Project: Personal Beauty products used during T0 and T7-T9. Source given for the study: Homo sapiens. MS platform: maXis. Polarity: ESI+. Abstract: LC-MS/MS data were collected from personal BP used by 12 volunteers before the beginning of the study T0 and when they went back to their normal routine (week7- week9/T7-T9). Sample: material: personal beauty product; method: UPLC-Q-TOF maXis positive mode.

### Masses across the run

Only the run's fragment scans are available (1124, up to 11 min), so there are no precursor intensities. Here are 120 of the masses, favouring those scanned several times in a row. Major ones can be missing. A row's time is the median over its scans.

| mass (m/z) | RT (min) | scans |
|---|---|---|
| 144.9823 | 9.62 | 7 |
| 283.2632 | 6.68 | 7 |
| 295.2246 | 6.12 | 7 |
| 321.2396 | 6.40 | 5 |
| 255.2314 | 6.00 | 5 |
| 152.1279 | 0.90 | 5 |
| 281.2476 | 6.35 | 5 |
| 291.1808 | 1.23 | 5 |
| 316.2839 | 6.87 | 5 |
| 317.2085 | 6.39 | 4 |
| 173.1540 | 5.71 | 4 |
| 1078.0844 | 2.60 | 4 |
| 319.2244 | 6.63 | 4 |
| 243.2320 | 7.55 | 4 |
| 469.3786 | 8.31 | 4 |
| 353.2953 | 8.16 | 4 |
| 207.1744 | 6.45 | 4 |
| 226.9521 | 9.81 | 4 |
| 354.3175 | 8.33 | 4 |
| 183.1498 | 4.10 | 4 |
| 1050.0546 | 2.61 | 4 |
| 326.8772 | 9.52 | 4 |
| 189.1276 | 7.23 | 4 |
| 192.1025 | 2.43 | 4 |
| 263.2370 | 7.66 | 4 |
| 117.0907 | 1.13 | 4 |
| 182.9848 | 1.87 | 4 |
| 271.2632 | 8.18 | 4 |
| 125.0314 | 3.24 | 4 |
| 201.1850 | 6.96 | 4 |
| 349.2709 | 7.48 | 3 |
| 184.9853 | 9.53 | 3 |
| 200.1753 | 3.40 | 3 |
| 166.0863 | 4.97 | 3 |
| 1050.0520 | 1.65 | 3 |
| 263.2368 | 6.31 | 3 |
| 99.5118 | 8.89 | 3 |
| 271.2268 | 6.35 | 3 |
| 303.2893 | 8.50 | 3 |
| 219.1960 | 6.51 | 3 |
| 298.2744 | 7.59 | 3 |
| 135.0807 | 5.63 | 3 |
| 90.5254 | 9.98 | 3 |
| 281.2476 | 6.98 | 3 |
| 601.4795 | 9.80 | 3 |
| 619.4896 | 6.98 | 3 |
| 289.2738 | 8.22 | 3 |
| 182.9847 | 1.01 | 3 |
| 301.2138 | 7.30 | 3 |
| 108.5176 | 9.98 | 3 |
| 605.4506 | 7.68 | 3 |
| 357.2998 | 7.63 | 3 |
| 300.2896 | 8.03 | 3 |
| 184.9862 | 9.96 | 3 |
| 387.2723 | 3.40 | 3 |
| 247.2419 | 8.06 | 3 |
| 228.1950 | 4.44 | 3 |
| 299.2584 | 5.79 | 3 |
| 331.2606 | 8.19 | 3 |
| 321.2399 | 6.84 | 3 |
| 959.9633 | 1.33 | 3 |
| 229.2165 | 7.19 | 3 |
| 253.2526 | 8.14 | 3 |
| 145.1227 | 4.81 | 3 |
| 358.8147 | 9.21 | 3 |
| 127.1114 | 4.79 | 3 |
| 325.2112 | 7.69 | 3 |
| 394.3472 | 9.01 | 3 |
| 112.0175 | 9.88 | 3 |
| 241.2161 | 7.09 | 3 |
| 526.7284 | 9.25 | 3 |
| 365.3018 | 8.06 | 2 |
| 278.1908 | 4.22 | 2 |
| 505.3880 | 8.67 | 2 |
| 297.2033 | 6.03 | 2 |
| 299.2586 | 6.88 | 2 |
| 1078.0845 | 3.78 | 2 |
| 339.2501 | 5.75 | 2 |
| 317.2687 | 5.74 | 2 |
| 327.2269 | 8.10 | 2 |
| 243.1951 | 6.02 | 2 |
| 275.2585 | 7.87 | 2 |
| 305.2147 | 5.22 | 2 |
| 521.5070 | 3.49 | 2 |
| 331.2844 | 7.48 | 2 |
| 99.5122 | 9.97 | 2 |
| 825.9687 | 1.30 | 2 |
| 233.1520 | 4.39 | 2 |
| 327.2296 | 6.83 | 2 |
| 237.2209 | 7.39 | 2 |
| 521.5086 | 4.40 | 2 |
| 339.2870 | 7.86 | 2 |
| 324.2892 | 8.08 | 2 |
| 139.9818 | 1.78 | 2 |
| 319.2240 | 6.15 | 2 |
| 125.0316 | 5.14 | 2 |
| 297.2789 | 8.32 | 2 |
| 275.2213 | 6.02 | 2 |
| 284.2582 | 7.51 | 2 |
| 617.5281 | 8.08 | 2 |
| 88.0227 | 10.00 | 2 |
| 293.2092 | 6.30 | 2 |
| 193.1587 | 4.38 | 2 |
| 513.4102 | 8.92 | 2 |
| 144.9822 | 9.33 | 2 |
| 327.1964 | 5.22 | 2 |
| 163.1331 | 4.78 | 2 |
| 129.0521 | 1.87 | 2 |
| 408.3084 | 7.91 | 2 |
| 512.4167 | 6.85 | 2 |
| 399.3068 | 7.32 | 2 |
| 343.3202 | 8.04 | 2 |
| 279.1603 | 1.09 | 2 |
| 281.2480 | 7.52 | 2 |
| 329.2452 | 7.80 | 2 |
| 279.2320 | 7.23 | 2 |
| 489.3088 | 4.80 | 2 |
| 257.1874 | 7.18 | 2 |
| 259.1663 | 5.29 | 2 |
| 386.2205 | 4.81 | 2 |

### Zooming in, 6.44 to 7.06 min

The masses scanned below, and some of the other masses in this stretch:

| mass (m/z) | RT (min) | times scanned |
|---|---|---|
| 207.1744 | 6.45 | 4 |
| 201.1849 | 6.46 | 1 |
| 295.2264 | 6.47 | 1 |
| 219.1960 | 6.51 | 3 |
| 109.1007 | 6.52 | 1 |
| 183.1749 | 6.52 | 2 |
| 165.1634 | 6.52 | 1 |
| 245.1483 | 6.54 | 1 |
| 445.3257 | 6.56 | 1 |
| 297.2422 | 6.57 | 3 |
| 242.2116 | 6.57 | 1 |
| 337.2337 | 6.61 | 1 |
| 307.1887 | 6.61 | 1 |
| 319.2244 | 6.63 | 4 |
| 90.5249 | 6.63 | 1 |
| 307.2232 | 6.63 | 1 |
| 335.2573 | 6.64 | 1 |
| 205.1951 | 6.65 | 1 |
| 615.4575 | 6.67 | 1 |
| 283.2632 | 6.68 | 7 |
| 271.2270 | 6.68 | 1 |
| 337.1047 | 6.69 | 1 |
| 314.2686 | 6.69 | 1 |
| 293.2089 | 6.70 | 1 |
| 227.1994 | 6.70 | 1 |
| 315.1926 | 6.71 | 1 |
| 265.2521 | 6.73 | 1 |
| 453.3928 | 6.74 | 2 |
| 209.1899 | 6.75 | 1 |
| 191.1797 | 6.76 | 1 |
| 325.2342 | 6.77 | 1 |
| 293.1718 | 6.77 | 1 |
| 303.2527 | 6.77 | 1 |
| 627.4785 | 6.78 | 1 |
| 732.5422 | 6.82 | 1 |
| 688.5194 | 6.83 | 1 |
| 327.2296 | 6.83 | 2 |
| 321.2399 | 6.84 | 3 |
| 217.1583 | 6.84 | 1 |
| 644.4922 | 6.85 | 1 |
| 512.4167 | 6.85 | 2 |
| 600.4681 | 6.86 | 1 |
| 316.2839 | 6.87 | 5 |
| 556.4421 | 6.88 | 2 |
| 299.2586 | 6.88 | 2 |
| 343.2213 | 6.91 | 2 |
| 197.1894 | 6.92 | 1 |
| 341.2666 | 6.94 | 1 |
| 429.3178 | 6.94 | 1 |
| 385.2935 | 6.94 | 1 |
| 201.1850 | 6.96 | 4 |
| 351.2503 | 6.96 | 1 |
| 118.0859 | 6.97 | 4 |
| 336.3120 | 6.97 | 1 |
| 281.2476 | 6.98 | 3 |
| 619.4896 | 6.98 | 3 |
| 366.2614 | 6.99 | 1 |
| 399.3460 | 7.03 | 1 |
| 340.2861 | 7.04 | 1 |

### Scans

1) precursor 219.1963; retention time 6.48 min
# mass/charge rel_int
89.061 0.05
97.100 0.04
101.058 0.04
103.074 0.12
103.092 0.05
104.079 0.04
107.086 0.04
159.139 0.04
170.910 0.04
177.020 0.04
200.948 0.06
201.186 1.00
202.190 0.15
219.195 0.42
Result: Best ion formula, uncertain: C12H27O3+. A better scan would help confirm this.
Candidates for C12H26O3 [M+H]+, with the chance of each:
- 8,8-Dimethoxy-2,6-dimethyl-2-octanol, COC(CC(C)CCCC(C)(C)O)OC 15%
- none of these 85%
Annotated peaks:
- m/z 219.195 precursor
- m/z 201.186 C12H25O2+ (loss of H2O)
- m/z 159.139 C9H19O2+ (loss of C3H8O)
- m/z 107.086 C8H11+
- m/z 103.074 C5H11O2+ (loss of C7H16O)

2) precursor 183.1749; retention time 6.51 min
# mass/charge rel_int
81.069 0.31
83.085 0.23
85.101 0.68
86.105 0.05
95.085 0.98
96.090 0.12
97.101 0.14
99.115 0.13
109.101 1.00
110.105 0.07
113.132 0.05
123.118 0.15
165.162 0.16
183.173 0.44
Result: Composition C12H23O+; not identified further.
Annotated peaks:
- m/z 183.173 precursor
- m/z 165.162 C12H21+ (loss of H2O)
- m/z 123.118 C9H15+ (loss of C3H8O)
- m/z 113.132 C8H17+ (loss of C4H6O)
- m/z 109.101 C8H13+ (loss of C4H10O)
- m/z 99.115 C7H15+ (loss of C5H8O)
- m/z 97.101 C7H13+ (loss of C5H10O)
- m/z 95.085 C7H11+ (loss of C5H12O)
- m/z 85.101 C6H13+ (loss of C6H10O)
- m/z 83.085 C6H11+ (loss of C6H12O)
- m/z 81.069 C6H9+ (loss of C6H14O)

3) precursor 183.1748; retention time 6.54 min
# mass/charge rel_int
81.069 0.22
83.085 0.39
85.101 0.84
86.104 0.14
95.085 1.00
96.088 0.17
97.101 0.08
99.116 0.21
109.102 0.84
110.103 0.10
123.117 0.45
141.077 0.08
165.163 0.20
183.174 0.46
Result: Composition C12H23O+; not identified further.
Annotated peaks:
- m/z 183.174 precursor
- m/z 165.163 C12H21+ (loss of H2O)
- m/z 123.117 C9H15+ (loss of C3H8O)
- m/z 109.102 C8H13+ (loss of C4H10O)
- m/z 99.116 C7H15+ (loss of C5H8O)
- m/z 97.101 C7H13+ (loss of C5H10O)
- m/z 95.085 C7H11+ (loss of C5H12O)
- m/z 85.101 C6H13+ (loss of C6H10O)
- m/z 83.085 C6H11+ (loss of C6H12O)
- m/z 81.069 C6H9+ (loss of C6H14O)

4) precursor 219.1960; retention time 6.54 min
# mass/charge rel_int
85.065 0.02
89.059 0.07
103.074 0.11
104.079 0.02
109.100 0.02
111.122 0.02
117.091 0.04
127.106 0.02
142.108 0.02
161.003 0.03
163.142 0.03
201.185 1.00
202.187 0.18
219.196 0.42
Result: Best ion formula, uncertain: C12H27O3+. A better scan would help confirm this.
Candidates for C12H26O3 [M+H]+, with the chance of each:
- 8,8-Dimethoxy-2,6-dimethyl-2-octanol, COC(CC(C)CCCC(C)(C)O)OC 15%
- none of these 85%
Annotated peaks:
- m/z 219.196 precursor
- m/z 201.185 C12H25O2+ (loss of H2O)
- m/z 117.091 C6H13O2+ (loss of C6H14O)
- m/z 103.074 C5H11O2+ (loss of C7H16O)

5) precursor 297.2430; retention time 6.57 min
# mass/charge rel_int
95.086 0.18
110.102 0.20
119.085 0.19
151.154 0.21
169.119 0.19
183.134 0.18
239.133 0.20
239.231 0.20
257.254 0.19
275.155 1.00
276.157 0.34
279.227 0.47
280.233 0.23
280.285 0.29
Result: Best ion formula, uncertain: C18H33O3+. Some main peaks are unassigned, so the spectrum may be mixed.

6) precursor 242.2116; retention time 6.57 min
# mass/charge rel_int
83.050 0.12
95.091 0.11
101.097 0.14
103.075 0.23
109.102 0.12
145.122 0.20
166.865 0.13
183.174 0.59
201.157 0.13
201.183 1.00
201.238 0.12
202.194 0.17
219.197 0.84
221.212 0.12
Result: Best ion formula, uncertain: C14H28NO2+. Some main peaks are unassigned, so the spectrum may be mixed.

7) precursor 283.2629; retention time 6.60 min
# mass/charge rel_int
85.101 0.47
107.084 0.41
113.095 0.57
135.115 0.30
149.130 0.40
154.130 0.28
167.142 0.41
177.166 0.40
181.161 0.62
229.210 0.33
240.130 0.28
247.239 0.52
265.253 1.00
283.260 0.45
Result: Composition C18H35O2+; not identified further. Some main peaks are unassigned, so the spectrum may be mixed.

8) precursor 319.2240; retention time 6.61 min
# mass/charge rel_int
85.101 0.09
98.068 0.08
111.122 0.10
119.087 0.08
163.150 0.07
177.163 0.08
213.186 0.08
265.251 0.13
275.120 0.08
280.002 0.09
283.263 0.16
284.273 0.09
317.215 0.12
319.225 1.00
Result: Composition C18H32NaO3+; not identified further. Another ion of the same compound would help confirm this.

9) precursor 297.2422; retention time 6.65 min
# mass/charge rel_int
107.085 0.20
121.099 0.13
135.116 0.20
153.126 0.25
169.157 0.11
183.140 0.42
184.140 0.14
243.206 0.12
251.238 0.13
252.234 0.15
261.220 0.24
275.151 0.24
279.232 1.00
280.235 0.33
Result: Composition C18H33O3+; not identified further.
Annotated peaks:
- m/z 279.232 C18H31O2+ (loss of H2O)
- m/z 261.220 C18H29O+ (loss of 2 H2O)
- m/z 251.238 C17H31O+ (loss of CH2O2)
- m/z 169.157 C11H21O+ (loss of C7H12O2)
- m/z 153.126 C10H17O+ (loss of C8H16O2)
- m/z 135.116 C10H15+ (loss of C8H18O3)
- m/z 107.085 C8H11+ (loss of C10H22O3)

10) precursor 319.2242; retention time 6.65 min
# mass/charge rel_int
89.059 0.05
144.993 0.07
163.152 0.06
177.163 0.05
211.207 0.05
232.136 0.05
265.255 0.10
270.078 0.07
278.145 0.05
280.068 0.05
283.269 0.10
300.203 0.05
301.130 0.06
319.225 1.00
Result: Composition C18H32NaO3+; not identified further. Another ion of the same compound would help confirm this.

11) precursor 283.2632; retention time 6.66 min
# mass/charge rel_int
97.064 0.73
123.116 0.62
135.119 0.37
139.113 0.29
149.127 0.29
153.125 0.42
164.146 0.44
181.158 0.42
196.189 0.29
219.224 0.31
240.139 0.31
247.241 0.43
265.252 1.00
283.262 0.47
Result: Composition C18H35O2+; not identified further. Some main peaks are unassigned, so the spectrum may be mixed.

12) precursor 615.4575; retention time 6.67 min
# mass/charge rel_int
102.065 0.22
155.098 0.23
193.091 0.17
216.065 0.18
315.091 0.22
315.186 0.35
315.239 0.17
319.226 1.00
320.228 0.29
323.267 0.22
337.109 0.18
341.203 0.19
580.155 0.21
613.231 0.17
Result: Low-mass fragments fit 102.065 C3H8N3O+.

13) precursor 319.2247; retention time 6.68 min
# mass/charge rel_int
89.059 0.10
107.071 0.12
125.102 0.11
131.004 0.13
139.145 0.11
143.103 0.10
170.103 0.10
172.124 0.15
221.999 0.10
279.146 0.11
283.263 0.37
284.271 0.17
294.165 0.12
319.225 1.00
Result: Composition C18H32NaO3+; not identified further. Another ion of the same compound would help confirm this. Some main peaks are unassigned, so the spectrum may be mixed.

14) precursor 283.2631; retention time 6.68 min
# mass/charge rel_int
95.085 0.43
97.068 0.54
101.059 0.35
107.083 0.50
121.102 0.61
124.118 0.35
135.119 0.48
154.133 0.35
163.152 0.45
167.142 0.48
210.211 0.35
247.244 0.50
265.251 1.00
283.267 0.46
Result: Composition C18H35O2+; not identified further.

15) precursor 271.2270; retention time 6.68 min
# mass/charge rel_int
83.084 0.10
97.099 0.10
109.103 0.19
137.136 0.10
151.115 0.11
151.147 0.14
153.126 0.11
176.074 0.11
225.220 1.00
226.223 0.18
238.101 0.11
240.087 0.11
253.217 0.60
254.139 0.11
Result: Composition C16H31O3+; not identified further.
Annotated peaks:
- m/z 253.217 C16H29O2+ (loss of H2O)
- m/z 225.220 C15H29O+ (loss of CH2O2)
- m/z 153.126 C10H17O+ (loss of C6H14O2)
- m/z 151.147 C11H19+ (loss of C5H12O3)
- m/z 83.084 C6H11+ (loss of C10H20O3)

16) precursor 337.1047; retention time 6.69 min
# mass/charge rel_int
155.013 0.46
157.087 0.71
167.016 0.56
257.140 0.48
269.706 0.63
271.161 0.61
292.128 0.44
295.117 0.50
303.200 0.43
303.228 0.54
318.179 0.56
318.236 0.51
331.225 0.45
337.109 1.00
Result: Neutral losses: HPO3 to 257.140.

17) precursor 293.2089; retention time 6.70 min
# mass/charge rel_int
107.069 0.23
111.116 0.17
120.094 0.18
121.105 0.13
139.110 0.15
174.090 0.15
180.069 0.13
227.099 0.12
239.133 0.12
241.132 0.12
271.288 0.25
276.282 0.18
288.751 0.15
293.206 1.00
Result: Composition C16H30NaO3+; not identified further. Another ion of the same compound would help confirm this.

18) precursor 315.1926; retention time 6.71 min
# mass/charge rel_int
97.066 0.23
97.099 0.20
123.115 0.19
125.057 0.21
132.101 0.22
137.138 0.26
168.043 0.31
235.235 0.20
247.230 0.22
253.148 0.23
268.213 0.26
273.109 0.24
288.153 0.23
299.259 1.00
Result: Neutral losses: SO3 to 235.235. Low-mass fragments fit 97.066 C6H9O+.

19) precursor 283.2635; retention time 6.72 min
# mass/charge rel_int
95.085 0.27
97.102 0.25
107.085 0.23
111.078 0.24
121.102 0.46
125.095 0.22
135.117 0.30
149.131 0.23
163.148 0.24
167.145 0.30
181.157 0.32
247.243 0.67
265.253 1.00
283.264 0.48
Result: Composition C18H35O2+; not identified further.
Annotated peaks:
- m/z 283.264 precursor
- m/z 265.253 C18H33O+ (loss of H2O)
- m/z 247.243 C18H31+ (loss of 2 H2O)
- m/z 135.117 C10H15+
- m/z 125.095 C8H13O+ (loss of C10H22O)
- m/z 121.102 C9H13+
- m/z 107.085 C8H11+
- m/z 97.102 C7H13+ (loss of C11H22O2)
- m/z 95.085 C7H11+ (loss of C11H24O2)

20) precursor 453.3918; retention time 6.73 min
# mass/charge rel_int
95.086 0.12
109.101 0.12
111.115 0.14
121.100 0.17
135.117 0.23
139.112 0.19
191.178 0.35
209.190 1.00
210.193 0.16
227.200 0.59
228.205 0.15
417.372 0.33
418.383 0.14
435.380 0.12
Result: Best ion formula, uncertain: C28H53O4+.
Annotated peaks:
- m/z 435.380 C28H51O3+ (loss of H2O)
- m/z 417.372 C28H49O2+ (loss of 2 H2O)
- m/z 227.200 C14H27O2+
- m/z 209.190 C14H25O+
- m/z 191.178 C14H23+
- m/z 139.112 C9H15O+
- m/z 135.117 C10H15+
- m/z 121.100 C9H13+
- m/z 109.101 C8H13+
- m/z 95.086 C7H11+

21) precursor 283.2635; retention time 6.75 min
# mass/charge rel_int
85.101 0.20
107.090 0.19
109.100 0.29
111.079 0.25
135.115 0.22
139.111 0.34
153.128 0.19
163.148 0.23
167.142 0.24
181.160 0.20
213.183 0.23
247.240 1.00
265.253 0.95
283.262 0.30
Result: C18H35O2+; most likely C18H34O2 as [M+H]+. No structure assigned.
Annotated peaks:
- m/z 283.262 precursor
- m/z 265.253 C18H33O+ (loss of H2O)
- m/z 247.240 C18H31+ (loss of 2 H2O)
- m/z 213.183 C13H25O2+ (loss of C5H10)
- m/z 167.142 C11H19O+ (loss of C7H16O)
- m/z 153.128 C10H17O+ (loss of C8H18O)
- m/z 139.111 C9H15O+ (loss of C9H20O)
- m/z 111.079 C7H11O+ (loss of C11H24O)
- m/z 109.100 C8H13+ (loss of C10H22O2)
- m/z 85.101 C6H13+ (loss of C12H22O2)

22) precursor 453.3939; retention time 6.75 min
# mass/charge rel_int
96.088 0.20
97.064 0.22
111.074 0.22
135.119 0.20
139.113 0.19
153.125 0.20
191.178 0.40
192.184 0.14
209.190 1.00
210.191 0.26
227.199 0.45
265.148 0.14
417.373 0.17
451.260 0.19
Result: Best ion formula, uncertain: C28H53O4+. Likely class: Fatty Acyls.
Annotated peaks:
- m/z 417.373 C28H49O2+ (loss of 2 H2O)
- m/z 227.199 C14H27O2+
- m/z 209.190 C14H25O+
- m/z 191.178 C14H23+
- m/z 139.113 C9H15O+
- m/z 97.064 C6H9O+

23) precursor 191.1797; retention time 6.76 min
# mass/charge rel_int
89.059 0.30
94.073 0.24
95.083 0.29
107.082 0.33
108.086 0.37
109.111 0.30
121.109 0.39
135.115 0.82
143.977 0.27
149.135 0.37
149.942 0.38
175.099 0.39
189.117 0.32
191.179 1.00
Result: Composition C14H23+; not identified further. Another ion of the same compound would help confirm this. Some main peaks are unassigned, so the spectrum may be mixed.

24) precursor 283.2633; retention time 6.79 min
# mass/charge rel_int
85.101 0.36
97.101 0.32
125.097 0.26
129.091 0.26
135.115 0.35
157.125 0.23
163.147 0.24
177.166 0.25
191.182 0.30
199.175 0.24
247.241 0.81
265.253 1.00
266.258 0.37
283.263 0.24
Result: Probably FA 18:1, C18H34O2, as [M+H]+.
Annotated peaks:
- m/z 283.263 precursor
- m/z 265.253 C18H33O+ (loss of H2O)
- m/z 247.241 C18H31+ (loss of 2 H2O)
- m/z 135.115 C10H15+
- m/z 129.091 C7H13O2+ (loss of C11H22)
- m/z 125.097 C8H13O+ (loss of C10H22O)
- m/z 97.101 C7H13+ (loss of C11H22O2)
- m/z 85.101 C6H13+ (loss of C12H22O2)

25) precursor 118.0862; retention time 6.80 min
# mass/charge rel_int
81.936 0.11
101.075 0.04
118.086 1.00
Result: Best ion formula, uncertain: C5H12NO2+. A better scan would help confirm this.

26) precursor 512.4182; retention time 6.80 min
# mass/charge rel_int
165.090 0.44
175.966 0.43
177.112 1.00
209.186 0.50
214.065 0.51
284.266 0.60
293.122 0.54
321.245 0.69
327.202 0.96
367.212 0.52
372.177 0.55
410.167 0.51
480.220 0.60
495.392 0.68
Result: Best ion formula, uncertain: C26H58NO8+. A better scan would help confirm this. Some main peaks are unassigned, so the spectrum may be mixed.

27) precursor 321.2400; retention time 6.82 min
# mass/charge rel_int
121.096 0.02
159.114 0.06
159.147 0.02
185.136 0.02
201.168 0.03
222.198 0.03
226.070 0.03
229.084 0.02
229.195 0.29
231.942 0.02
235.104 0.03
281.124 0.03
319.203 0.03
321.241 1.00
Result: Composition C18H34NaO3+; not identified further. Another ion of the same compound would help confirm this.
Annotated peaks:
- m/z 321.241 precursor
- m/z 229.195 C17H25+

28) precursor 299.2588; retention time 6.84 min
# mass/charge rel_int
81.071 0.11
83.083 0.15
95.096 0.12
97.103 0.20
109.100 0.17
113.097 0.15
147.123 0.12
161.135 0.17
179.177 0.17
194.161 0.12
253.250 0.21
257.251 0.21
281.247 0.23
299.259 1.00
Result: Composition C18H35O3+; not identified further.

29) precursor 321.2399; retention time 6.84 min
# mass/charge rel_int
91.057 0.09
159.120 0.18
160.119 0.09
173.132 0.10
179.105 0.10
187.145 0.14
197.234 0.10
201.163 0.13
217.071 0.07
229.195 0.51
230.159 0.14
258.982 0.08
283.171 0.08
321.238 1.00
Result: Composition C18H34NaO3+; not identified further. Another ion of the same compound would help confirm this.

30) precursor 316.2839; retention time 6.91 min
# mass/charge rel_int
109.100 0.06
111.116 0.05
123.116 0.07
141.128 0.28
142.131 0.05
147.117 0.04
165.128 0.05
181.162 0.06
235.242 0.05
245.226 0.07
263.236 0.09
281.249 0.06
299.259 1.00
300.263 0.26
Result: Composition C18H38NO3+; not identified further. Likely class: Fatty Acyls.
Annotated peaks:
- m/z 299.259 C18H35O3+ (loss of NH3)
- m/z 281.249 C18H33O2+ (loss of H2O + NH3)
- m/z 263.236 C18H31O+ (loss of 2 H2O + NH3)
- m/z 245.226 C18H29+
- m/z 235.242 C17H31+
- m/z 165.128 C11H17O+
- m/z 147.117 C11H15+
- m/z 141.128 C9H17O+ (loss of C9H21NO2)
- m/z 123.116 C9H15+
- m/z 111.116 C8H15+
- m/z 109.100 C8H13+

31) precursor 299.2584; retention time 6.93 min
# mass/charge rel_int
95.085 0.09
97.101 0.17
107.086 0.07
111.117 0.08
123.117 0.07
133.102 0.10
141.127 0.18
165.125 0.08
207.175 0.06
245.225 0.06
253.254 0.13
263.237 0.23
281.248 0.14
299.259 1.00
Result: Composition C18H35O3+; not identified further.
Annotated peaks:
- m/z 299.259 precursor
- m/z 281.248 C18H33O2+ (loss of H2O)
- m/z 263.237 C18H31O+ (loss of 2 H2O)
- m/z 253.254 C17H33O+ (loss of CH2O2)
- m/z 245.225 C18H29+ (loss of 3 H2O)
- m/z 141.127 C9H17O+ (loss of C9H18O2)
- m/z 133.102 C10H13+
- m/z 123.117 C9H15+ (loss of C9H20O3)
- m/z 111.117 C8H15+ (loss of C10H20O3)
- m/z 107.086 C8H11+
- m/z 97.101 C7H13+
- m/z 95.085 C7H11+

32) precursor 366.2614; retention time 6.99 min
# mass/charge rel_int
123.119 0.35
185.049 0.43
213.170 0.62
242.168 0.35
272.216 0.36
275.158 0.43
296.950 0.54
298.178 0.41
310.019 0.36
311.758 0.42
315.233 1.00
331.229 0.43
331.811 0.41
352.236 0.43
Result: Best ion formula, uncertain: C21H36NO4+. A better scan would help confirm this. Some main peaks are unassigned, so the spectrum may be mixed.

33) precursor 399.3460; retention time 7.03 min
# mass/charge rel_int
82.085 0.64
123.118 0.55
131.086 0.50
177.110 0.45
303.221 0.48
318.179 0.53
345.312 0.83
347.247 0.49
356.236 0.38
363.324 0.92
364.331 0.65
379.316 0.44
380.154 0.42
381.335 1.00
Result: Best ion formula, uncertain: C24H47O4+. Some main peaks are unassigned, so the spectrum may be mixed.

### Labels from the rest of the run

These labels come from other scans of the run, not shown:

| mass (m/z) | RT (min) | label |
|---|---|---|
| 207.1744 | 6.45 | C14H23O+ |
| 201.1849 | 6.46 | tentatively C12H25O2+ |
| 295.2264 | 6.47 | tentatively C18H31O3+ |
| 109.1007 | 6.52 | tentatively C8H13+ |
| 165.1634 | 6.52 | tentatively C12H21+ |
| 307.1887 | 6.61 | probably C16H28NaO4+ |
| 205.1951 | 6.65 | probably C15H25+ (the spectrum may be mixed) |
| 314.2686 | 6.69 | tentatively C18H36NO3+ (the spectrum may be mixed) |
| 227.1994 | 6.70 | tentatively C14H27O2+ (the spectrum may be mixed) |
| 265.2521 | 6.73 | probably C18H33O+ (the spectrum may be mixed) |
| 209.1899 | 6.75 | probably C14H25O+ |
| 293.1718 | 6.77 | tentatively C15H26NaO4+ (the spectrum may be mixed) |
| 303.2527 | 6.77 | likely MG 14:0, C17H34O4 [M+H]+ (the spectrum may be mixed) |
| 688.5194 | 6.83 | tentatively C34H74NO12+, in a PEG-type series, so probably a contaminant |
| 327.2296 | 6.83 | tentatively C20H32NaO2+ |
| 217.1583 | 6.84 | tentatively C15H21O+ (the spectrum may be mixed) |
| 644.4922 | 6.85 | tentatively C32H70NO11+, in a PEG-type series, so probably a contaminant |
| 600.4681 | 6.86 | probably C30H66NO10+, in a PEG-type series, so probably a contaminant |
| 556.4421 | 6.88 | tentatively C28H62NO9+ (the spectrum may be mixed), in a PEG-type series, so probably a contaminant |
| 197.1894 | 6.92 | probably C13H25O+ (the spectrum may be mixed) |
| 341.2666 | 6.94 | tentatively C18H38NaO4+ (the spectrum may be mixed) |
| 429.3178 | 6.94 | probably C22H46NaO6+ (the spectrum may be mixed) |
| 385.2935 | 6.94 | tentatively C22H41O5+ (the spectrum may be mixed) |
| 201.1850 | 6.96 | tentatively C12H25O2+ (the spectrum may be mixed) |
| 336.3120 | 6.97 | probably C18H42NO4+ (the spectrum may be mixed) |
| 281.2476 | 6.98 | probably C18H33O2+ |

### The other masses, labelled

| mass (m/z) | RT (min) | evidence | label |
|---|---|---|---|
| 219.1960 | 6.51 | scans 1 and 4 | tentatively C12H27O3+ |
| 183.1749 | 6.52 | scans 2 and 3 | C12H23O+ |
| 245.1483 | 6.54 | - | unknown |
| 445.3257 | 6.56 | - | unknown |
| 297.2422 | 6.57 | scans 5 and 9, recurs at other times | tentatively C18H33O3+ (the spectrum may be mixed) (perhaps background, or a peak's tail) |
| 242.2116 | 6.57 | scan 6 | tentatively C14H28NO2+ (the spectrum may be mixed) |
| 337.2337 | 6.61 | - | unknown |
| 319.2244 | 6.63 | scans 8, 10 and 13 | probably C18H32NaO3+ |
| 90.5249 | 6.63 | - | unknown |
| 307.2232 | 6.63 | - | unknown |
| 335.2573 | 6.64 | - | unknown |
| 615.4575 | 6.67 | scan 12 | unknown |
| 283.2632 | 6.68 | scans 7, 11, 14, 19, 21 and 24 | likely FA 18:1, C18H34O2 [M+H]+ |
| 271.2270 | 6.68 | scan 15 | C16H31O3+ |
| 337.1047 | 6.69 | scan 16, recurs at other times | unknown (perhaps background, or a peak's tail) |
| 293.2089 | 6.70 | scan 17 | probably C16H30NaO3+ |
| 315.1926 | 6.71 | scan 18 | unknown |
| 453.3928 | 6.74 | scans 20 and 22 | tentatively C28H53O4+ |
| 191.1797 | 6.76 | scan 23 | probably C14H23+ (the spectrum may be mixed) |
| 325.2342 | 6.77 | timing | probably [M+Na]+ of the molecule that gives 303.2527 (likely MG 14:0) |
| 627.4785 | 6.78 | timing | probably [2M+Na]+ of the molecule that gives 303.2527 (likely MG 14:0) |
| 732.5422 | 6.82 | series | likely a PEG-type polymer or detergent, one of a series 44.026 Da apart in neutral mass |
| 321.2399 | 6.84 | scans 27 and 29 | probably C18H34NaO3+ |
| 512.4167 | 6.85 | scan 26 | tentatively C26H58NO8+ (the spectrum may be mixed), in a PEG-type series, so probably a contaminant |
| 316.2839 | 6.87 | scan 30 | C18H38NO3+ |
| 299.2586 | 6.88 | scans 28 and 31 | probably C18H35O3+ |
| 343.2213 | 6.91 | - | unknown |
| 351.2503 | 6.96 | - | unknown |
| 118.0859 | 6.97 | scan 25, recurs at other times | tentatively C5H12NO2+ (perhaps background, or a peak's tail) |
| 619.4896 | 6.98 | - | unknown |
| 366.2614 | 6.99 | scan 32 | tentatively C21H36NO4+ (the spectrum may be mixed) |
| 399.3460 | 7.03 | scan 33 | tentatively C24H47O4+ (the spectrum may be mixed) |
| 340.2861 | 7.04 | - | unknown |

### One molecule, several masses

- At 6.77 min, 3 masses probably come from one molecule, likely MG 14:0 (C17H34O4): 303.2527 [M+H]+, 325.2342 [M+Na]+ and 627.4785 [2M+Na]+.